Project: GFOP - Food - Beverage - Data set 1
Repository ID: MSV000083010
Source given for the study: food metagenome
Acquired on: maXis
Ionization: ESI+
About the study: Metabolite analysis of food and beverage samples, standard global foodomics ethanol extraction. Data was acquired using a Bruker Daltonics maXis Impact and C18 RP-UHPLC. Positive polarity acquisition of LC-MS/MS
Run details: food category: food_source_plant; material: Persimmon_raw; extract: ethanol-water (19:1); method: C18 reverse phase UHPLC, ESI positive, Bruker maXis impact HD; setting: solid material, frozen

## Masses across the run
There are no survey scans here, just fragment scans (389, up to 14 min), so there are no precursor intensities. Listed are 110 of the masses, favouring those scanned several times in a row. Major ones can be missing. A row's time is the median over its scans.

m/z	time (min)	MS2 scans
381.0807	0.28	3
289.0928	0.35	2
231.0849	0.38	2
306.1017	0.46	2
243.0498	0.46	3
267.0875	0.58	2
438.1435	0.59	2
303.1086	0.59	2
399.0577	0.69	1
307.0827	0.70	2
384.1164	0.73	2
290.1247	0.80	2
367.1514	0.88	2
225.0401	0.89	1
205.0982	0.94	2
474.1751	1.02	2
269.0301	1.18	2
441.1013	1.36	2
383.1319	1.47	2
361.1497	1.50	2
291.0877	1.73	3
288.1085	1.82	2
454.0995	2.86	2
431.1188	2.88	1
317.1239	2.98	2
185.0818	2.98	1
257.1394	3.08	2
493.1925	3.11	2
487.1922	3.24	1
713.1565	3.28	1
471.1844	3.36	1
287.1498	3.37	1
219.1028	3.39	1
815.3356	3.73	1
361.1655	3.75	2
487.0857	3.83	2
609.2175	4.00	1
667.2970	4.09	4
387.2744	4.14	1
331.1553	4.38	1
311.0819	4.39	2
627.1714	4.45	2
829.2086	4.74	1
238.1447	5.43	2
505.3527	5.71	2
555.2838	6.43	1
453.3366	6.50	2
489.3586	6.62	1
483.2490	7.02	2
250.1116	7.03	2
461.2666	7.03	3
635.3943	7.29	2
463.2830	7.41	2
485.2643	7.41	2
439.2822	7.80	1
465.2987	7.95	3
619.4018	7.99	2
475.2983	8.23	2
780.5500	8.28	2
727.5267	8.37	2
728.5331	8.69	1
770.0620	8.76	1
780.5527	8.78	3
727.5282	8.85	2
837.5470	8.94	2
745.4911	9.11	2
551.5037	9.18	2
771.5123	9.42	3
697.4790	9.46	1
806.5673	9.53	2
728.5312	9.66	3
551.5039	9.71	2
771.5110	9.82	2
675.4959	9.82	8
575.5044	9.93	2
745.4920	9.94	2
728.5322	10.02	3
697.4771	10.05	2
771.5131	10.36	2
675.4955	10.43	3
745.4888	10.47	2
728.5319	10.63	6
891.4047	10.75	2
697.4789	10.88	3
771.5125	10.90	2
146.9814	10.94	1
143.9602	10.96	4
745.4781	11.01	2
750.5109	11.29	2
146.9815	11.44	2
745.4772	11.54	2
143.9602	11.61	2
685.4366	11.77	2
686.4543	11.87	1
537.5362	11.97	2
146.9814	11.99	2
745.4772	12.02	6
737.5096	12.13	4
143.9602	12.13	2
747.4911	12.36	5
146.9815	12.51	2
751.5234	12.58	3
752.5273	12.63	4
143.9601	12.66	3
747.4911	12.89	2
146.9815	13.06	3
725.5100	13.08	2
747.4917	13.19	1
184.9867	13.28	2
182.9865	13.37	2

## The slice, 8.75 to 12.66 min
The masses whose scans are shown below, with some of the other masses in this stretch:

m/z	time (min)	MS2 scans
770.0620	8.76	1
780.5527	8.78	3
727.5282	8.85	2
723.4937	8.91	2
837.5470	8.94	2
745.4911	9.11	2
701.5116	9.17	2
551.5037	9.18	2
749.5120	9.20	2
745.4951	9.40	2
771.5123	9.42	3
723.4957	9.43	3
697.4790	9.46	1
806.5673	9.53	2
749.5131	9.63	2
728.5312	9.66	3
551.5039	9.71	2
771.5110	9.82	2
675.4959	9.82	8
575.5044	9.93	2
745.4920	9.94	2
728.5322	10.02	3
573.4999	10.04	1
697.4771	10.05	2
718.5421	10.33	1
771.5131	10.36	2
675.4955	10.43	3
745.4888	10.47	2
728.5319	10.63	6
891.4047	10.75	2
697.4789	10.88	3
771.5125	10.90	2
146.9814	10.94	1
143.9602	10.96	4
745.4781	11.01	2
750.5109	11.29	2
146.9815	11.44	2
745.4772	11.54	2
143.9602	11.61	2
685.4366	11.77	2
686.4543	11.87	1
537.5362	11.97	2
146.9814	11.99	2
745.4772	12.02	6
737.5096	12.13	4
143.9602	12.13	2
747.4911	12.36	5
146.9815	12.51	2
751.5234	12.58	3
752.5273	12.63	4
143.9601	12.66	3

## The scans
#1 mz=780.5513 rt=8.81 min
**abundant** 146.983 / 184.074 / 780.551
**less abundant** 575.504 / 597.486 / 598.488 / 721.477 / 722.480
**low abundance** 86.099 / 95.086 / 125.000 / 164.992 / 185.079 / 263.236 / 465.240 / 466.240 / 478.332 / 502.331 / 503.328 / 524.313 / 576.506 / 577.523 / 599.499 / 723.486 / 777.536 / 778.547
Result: Best ion formula, uncertain: C42H80NNaO8P+. Class: Glycerophospholipids.
Annotated peaks: 146.983 C2H5NaO4P+

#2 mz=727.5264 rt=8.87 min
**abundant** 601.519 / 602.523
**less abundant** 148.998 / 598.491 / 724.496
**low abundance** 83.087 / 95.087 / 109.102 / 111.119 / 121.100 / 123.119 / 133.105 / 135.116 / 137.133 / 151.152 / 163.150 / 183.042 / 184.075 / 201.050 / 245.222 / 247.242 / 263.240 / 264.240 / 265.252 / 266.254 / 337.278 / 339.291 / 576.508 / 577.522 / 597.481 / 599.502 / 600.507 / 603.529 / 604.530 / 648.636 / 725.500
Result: Ion C41H76O8P+, likely [M+H]+ of C41H75O8P; structure open.
Annotated peaks: 95.087 C7H11+ | 123.119 C9H15+ | 137.133 C10H17+ | 183.042 C5H12O5P+ | 263.240 C18H31O+ | 337.278 C21H37O3+ | 339.291 C21H39O3+

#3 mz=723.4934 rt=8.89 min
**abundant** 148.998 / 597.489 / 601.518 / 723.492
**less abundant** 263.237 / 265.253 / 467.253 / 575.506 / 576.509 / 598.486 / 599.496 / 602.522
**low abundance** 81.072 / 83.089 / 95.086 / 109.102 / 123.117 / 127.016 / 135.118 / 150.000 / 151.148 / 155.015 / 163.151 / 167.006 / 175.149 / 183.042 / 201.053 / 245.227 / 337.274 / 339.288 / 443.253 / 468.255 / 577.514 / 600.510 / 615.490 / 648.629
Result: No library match. No confident formula. Low-mass fragments fit 135.118 C10H15+, 109.102 C8H13+.

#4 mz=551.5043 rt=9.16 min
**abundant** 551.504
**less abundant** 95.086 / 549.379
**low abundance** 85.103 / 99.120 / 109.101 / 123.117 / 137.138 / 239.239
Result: The ion is C35H67O4+.
Annotated peaks: 95.086 C7H11+ | 109.101 C8H13+ | 123.117 C9H15+ | 239.239 C16H31O+ | 551.504 precursor

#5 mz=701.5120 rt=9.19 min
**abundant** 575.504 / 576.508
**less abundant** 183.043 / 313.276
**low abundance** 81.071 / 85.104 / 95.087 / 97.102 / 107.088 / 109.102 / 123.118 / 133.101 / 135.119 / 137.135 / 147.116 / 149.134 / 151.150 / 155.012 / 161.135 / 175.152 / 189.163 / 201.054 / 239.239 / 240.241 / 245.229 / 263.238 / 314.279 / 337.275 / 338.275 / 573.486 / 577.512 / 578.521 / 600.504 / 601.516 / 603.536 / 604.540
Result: [M+H]+ of C39H73O8P; a weak lead is 1-palmitoyl-2-linoleoyl-glycero-3-phosphoethanol, CCCCCC=CCC=CCCCCCCCC(=O)OC(COC(=O)CCCCCCCCCCCCCCC)COP(=O)(O)OCC or something close to it. Class: Glycerophospholipids.
Annotated peaks: 109.102 C8H13+ | 183.043 C5H12O5P+ | 239.239 C16H31O+ | 263.238 C18H31O+ | 313.276 C19H37O3+ | 337.275 C21H37O3+ | 575.504 C37H67O4+ loss of C2H7O4P | 603.536 C39H71O4+ loss of H3PO4

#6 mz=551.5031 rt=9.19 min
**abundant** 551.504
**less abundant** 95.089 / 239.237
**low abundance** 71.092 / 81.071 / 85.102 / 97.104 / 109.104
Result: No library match. No confident formula. Low-mass fragments fit 85.102 C6H13+, 81.071 C6H9+.

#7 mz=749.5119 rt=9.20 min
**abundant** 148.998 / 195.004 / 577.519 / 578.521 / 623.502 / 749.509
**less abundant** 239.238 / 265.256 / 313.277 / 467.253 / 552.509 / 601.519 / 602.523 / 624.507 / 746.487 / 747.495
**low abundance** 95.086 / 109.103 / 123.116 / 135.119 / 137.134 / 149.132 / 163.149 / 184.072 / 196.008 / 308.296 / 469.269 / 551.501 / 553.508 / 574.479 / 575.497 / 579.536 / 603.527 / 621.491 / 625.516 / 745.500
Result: Ion C41H75NaO8P+, likely [M+Na]+ of C41H75O8P; structure open.
Annotated peaks: 95.086 C7H11+ | 109.103 C8H13+ | 137.134 C10H17+ | 148.998 C2H7NaO4P+ | 163.149 C12H19+ | 195.004 C3H9NaO6P+ | 239.238 C16H31O+ | 265.256 C18H33O+ | 313.277 C19H37O3+ | 469.269 C23H43NaO6P+ | 749.509 precursor

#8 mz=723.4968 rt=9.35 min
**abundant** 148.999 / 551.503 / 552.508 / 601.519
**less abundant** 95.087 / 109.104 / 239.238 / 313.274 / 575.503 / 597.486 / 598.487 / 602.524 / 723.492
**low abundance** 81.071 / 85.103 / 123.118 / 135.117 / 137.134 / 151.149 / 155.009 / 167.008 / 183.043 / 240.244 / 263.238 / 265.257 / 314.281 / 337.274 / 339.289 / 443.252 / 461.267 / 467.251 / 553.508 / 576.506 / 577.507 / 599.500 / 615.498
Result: Ion C41H72O8P+, likely [M+H]+ of C41H71O8P; structure open. This scan alone may not settle the call.
Possible structures for C41H71O8P [M+H]+ (probability): CCC=CCC=CCC=CCCCCCCCC(=O)OC(COC(=O)CCCCCCCC=CCC=CCCCCC)COP(=O)(O)OCC: 0.38 | not listed: 0.62
Annotated peaks: 95.087 C7H11+ | 123.118 C9H15+ | 151.149 C11H19+ | 183.043 C5H12O5P+ | 239.238 C16H31O+ | 263.238 C18H31O+ | 313.274 C19H37O3+ | 337.274 C21H37O3+

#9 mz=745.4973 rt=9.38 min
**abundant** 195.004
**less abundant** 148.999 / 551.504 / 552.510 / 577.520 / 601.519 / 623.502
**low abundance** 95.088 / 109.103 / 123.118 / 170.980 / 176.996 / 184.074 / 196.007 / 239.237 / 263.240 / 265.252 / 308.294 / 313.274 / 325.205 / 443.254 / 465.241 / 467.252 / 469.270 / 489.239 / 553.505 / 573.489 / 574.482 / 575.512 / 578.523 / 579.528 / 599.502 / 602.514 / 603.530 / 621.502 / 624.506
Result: Best ion formula, uncertain: C38H75NaO10P+.
Annotated peaks: 148.999 C2H7NaO4P+ | 195.004 C3H9NaO6P+ | 239.237 C16H31O+ | 601.519 C37H70NaO4+ loss of CH5O6P | 623.502 C34H72O7P+ loss of C4H3NaO3

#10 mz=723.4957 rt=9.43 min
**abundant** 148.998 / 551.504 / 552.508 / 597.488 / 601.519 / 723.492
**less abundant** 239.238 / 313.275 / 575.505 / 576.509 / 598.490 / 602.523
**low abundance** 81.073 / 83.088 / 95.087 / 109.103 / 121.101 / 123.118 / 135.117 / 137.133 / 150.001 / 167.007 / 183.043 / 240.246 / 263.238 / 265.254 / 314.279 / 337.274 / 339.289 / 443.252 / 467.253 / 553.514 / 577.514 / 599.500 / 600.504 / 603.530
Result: Ion C41H72O8P+, likely [M+H]+ of C41H71O8P; structure open. This scan alone may not settle the call.
Possible structures for C41H71O8P [M+H]+ (probability): CCC=CCC=CCC=CCCCCCCCC(=O)OC(COC(=O)CCCCCCCC=CCC=CCCCCC)COP(=O)(O)OCC: 0.38 | not listed: 0.62
Annotated peaks: 95.087 C7H11+ | 109.103 C8H13+ | 123.118 C9H15+ | 183.043 C5H12O5P+ | 239.238 C16H31O+ | 263.238 C18H31O+ | 265.254 C18H33O+ | 313.275 C19H37O3+ | 337.274 C21H37O3+ | 551.504 C35H67O4+ loss of C6H5O4P | 575.505 C37H67O4+ loss of C4H5O4P

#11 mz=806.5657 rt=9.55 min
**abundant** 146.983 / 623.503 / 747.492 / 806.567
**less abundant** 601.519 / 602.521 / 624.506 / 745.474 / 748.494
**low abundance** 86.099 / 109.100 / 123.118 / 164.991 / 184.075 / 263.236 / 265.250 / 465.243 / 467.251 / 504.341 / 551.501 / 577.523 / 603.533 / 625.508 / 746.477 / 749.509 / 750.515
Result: Best ion formula, uncertain: C44H82NNaO8P+. Class: Glycerophospholipids.
Annotated peaks: 146.983 C2H5NaO4P+ | 748.494 C40H72NNaO8P+ loss of C4H10 | 806.567 precursor

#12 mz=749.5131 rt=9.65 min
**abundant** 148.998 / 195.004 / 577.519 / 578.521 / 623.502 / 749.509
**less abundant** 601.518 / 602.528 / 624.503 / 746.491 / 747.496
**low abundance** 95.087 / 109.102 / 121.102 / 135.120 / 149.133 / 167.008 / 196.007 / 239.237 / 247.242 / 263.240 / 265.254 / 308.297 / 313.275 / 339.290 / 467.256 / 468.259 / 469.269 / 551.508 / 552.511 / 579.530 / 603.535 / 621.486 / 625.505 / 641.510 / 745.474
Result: Ion C41H75NaO8P+, likely [M+Na]+ of C41H75O8P; structure open.
Annotated peaks: 95.087 C7H11+ | 109.102 C8H13+ | 148.998 C2H7NaO4P+ | 195.004 C3H9NaO6P+ | 239.237 C16H31O+ | 265.254 C18H33O+ | 313.275 C19H37O3+ | 641.510 C39H71NaO3P+ loss of C2H4O5 | 749.509 precursor

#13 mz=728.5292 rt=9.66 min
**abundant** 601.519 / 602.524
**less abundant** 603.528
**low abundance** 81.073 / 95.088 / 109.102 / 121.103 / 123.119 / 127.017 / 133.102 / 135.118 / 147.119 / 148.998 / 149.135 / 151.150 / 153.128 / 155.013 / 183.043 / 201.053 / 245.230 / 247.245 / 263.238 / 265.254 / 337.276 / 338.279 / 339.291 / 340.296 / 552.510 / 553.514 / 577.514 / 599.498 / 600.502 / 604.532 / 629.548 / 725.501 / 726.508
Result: The ion is C40H75NO8P+. Class: Glycerophospholipids. This scan alone may not settle the call.
Annotated peaks: 121.103 C9H13+ | 183.043 C5H12O5P+ | 263.238 C18H31O+ | 265.254 C18H33O+ | 337.276 C21H37O3+ | 339.291 C21H39O3+

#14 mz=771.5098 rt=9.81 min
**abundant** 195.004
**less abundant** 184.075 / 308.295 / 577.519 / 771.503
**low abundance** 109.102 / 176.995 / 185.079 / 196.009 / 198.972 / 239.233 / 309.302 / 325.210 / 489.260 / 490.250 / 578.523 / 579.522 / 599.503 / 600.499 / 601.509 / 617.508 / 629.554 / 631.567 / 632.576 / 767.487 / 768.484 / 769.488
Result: Ion C40H77NaO10P+, likely [M+Na]+ of C40H77O10P; structure open. Class: Glycerophospholipids.
Annotated peaks: 195.004 C3H9NaO6P+

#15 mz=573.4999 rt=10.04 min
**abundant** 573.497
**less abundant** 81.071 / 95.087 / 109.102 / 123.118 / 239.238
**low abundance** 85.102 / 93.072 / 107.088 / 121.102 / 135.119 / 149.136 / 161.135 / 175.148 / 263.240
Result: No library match. No confident formula. Low-mass fragments fit 161.135 C12H17+, 135.119 C10H15+, 123.118 C9H15+, 121.102 C9H13+, 109.102 C8H13+, 95.087 C7H11+, 85.102 C6H13+, 81.071 C6H9+.

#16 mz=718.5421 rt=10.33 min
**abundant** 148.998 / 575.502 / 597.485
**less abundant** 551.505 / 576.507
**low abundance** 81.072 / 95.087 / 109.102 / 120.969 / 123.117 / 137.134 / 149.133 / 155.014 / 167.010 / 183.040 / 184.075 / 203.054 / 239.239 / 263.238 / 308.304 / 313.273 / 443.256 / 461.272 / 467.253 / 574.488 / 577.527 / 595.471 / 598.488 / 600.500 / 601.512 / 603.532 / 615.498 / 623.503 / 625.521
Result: The ion is C39H77NO8P+.

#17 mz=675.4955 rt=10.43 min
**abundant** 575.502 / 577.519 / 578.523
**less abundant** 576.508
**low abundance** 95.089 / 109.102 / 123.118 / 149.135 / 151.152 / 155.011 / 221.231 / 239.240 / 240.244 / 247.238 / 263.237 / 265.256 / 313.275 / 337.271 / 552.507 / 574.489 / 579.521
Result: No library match. No confident formula. Precursor loses H3PO4 to 577.519. Low-mass fragments fit 123.118 C9H15+, 109.102 C8H13+.

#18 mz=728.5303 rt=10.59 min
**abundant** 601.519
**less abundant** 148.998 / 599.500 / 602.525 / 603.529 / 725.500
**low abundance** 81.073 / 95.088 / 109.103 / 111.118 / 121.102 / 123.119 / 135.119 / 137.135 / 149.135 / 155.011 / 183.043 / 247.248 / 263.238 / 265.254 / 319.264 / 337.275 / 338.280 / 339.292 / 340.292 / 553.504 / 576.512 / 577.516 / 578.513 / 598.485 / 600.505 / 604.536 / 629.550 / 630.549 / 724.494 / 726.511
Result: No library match. Formula candidates: C40H75NO8P+, score 0.12.

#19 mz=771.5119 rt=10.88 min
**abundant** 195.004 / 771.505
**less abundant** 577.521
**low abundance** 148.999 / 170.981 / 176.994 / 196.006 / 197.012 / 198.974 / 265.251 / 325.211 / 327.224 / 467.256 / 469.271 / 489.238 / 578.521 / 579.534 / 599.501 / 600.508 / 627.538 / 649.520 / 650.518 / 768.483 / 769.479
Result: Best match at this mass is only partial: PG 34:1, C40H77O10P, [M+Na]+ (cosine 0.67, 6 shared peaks). No confident formula.

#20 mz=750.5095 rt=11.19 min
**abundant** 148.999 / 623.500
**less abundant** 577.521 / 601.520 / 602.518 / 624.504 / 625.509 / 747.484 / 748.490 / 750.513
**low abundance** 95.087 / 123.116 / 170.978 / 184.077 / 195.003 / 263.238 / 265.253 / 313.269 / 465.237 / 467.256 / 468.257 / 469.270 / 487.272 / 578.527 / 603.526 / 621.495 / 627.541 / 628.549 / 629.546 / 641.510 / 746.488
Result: Best ion formula, uncertain: C41H75NaO8P+. What was isolated is the M+1 isotope of that ion.

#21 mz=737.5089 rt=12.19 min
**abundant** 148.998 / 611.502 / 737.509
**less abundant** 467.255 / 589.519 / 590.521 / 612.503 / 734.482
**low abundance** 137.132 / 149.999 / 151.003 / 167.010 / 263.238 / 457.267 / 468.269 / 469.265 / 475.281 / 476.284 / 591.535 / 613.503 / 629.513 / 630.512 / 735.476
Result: [M+Na]+ of C40H75O8P; a weak lead is CCCCCC=CCC=CCCCCCCCCCCCC(=O)OC(COC(=O)CCCCCCCCCCCC)COP(=O)(O)OCC or something close to it. Class: Glycerophospholipids.
Annotated peaks: 148.998 C2H7NaO4P+ | 467.255 C23H41NaO6P+ | 737.509 precursor

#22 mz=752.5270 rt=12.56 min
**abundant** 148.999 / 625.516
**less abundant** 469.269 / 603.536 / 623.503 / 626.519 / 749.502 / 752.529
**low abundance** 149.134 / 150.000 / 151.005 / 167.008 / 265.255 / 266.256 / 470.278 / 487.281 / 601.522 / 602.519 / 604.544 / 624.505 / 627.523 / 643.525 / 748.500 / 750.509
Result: Best ion formula, uncertain: C41H77NaO8P+. What was isolated is the M+1 isotope of that ion.

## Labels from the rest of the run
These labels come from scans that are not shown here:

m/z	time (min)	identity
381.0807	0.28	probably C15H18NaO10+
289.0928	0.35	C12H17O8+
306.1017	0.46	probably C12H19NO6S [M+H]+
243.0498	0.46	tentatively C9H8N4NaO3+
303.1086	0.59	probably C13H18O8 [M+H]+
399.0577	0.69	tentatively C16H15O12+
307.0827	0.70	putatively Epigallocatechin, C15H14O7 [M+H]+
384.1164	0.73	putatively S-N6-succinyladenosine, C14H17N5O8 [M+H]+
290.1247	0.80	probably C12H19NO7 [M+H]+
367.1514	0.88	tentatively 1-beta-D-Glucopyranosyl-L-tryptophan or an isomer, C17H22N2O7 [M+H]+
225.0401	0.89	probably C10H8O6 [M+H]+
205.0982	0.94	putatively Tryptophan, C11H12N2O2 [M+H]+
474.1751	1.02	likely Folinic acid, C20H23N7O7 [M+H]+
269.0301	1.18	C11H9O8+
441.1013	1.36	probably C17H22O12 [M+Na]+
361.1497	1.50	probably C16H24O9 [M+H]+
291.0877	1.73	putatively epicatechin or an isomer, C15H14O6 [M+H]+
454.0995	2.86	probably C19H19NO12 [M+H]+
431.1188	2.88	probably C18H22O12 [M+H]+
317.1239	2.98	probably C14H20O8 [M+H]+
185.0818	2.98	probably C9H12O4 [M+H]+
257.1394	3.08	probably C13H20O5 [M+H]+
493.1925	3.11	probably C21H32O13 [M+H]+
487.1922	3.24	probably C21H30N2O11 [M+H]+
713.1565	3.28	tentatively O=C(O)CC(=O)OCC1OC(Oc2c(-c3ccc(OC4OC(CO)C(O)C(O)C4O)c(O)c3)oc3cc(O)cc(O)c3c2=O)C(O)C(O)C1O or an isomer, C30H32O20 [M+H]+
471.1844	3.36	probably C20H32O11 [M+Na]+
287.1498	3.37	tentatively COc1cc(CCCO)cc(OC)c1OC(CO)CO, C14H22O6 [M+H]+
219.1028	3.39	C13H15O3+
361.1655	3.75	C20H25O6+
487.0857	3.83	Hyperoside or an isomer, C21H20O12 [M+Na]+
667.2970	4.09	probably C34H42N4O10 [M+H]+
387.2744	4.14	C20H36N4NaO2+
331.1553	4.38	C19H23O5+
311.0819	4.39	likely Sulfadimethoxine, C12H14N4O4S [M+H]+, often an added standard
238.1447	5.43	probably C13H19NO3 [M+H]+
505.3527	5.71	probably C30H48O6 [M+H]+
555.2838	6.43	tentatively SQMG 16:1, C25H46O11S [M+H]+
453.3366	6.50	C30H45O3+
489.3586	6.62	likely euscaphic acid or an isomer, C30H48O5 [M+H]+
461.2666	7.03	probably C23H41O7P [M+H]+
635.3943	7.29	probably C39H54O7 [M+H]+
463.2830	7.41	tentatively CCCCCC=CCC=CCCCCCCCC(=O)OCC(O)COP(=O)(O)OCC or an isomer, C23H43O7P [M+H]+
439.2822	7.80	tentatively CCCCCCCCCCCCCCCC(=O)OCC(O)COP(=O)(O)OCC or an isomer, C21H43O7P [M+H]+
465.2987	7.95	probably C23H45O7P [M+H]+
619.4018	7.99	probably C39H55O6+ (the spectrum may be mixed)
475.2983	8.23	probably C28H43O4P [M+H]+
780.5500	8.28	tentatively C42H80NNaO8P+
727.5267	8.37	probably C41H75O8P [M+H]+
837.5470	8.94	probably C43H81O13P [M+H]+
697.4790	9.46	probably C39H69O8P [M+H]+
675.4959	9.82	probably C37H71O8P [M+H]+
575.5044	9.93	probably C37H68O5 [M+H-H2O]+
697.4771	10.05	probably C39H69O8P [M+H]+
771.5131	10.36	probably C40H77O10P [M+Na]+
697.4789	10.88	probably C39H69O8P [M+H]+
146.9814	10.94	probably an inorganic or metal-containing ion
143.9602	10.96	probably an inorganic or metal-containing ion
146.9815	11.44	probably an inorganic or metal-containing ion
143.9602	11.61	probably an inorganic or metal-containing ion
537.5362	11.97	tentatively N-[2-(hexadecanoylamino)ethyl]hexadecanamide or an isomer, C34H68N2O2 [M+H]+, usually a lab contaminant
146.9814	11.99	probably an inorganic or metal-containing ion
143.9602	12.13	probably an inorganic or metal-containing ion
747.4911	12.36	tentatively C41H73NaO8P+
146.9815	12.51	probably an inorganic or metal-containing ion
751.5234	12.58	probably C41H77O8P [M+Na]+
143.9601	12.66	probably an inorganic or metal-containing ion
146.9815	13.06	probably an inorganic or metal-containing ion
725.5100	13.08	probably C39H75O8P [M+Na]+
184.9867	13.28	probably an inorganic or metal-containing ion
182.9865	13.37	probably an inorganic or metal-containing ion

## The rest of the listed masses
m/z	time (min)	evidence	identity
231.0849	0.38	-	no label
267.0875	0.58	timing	probably [M+H-2H2O]+ of the molecule that gives 303.1086 (C13H18O8)
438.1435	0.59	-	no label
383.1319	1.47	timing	probably [M+Na]+ of the molecule that gives 361.1497 (C16H24O9)
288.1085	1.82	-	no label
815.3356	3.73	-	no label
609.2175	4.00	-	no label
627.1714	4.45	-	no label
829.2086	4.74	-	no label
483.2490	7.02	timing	probably [M+Na]+ of the molecule that gives 461.2666 (C23H41O7P)
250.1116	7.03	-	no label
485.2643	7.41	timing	probably [M+Na]+ of the molecule that gives 463.2830 (tentatively CCCCCC=CCC=CCCCCCCCC(=O)OCC(O)COP(=O)(O)OCC or an isomer)
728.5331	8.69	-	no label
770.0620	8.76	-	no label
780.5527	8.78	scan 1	tentatively C42H80NNaO8P+
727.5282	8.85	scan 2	probably C41H75O8P [M+H]+
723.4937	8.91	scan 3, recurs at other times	no label (perhaps background, or a peak's tail)
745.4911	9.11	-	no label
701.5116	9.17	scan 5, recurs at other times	tentatively 1-palmitoyl-2-linoleoyl-glycero-3-phosphoethanol or an isomer, C39H73O8P [M+H]+ (perhaps background, or a peak's tail)
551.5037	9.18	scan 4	C35H67O4+
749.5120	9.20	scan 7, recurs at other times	probably C41H75O8P [M+Na]+ (perhaps background, or a peak's tail)
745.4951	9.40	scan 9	tentatively C38H75NaO10P+
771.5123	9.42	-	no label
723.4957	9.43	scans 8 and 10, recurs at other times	probably C41H71O8P [M+H]+ (perhaps background, or a peak's tail)
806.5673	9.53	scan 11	tentatively C44H82NNaO8P+
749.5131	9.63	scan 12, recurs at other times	probably C41H75O8P [M+Na]+ (perhaps background, or a peak's tail)
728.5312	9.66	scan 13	probably C40H75NO8P+
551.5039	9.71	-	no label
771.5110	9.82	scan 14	probably C40H77O10P [M+Na]+
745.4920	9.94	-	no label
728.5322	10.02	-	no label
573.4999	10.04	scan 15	no label
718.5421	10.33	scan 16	probably C39H77NO8P+
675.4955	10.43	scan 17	no label
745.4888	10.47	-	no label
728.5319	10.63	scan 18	no label
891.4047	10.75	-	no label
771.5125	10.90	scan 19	no label
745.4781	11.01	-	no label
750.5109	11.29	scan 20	perhaps an isotope peak of C41H75NaO8P+
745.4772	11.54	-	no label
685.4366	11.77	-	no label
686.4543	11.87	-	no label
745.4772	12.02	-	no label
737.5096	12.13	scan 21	tentatively CCCCCC=CCC=CCCCCCCCCCCCC(=O)OC(COC(=O)CCCCCCCCCCCC)COP(=O)(O)OCC or an isomer, C40H75O8P [M+Na]+
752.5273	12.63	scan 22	perhaps an isotope peak of C41H77NaO8P+
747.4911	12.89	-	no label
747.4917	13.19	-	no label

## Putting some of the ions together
- At 0.59 min, 2 masses probably come from one molecule, C13H18O8: 303.1086 [M+H]+ and 267.0875 [M+H-2H2O]+.
- At 1.50 min, 2 masses probably come from one molecule, C16H24O9: 361.1497 [M+H]+ and 383.1319 [M+Na]+.
- At 7.03 min, 2 masses probably come from one molecule, C23H41O7P: 461.2666 [M+H]+ and 483.2490 [M+Na]+.
- At 7.41 min, 2 masses probably come from one molecule, tentatively CCCCCC=CCC=CCCCCCCCC(=O)OCC(O)COP(=O)(O)OCC or an isomer (C23H43O7P): 463.2830 [M+H]+ and 485.2643 [M+Na]+.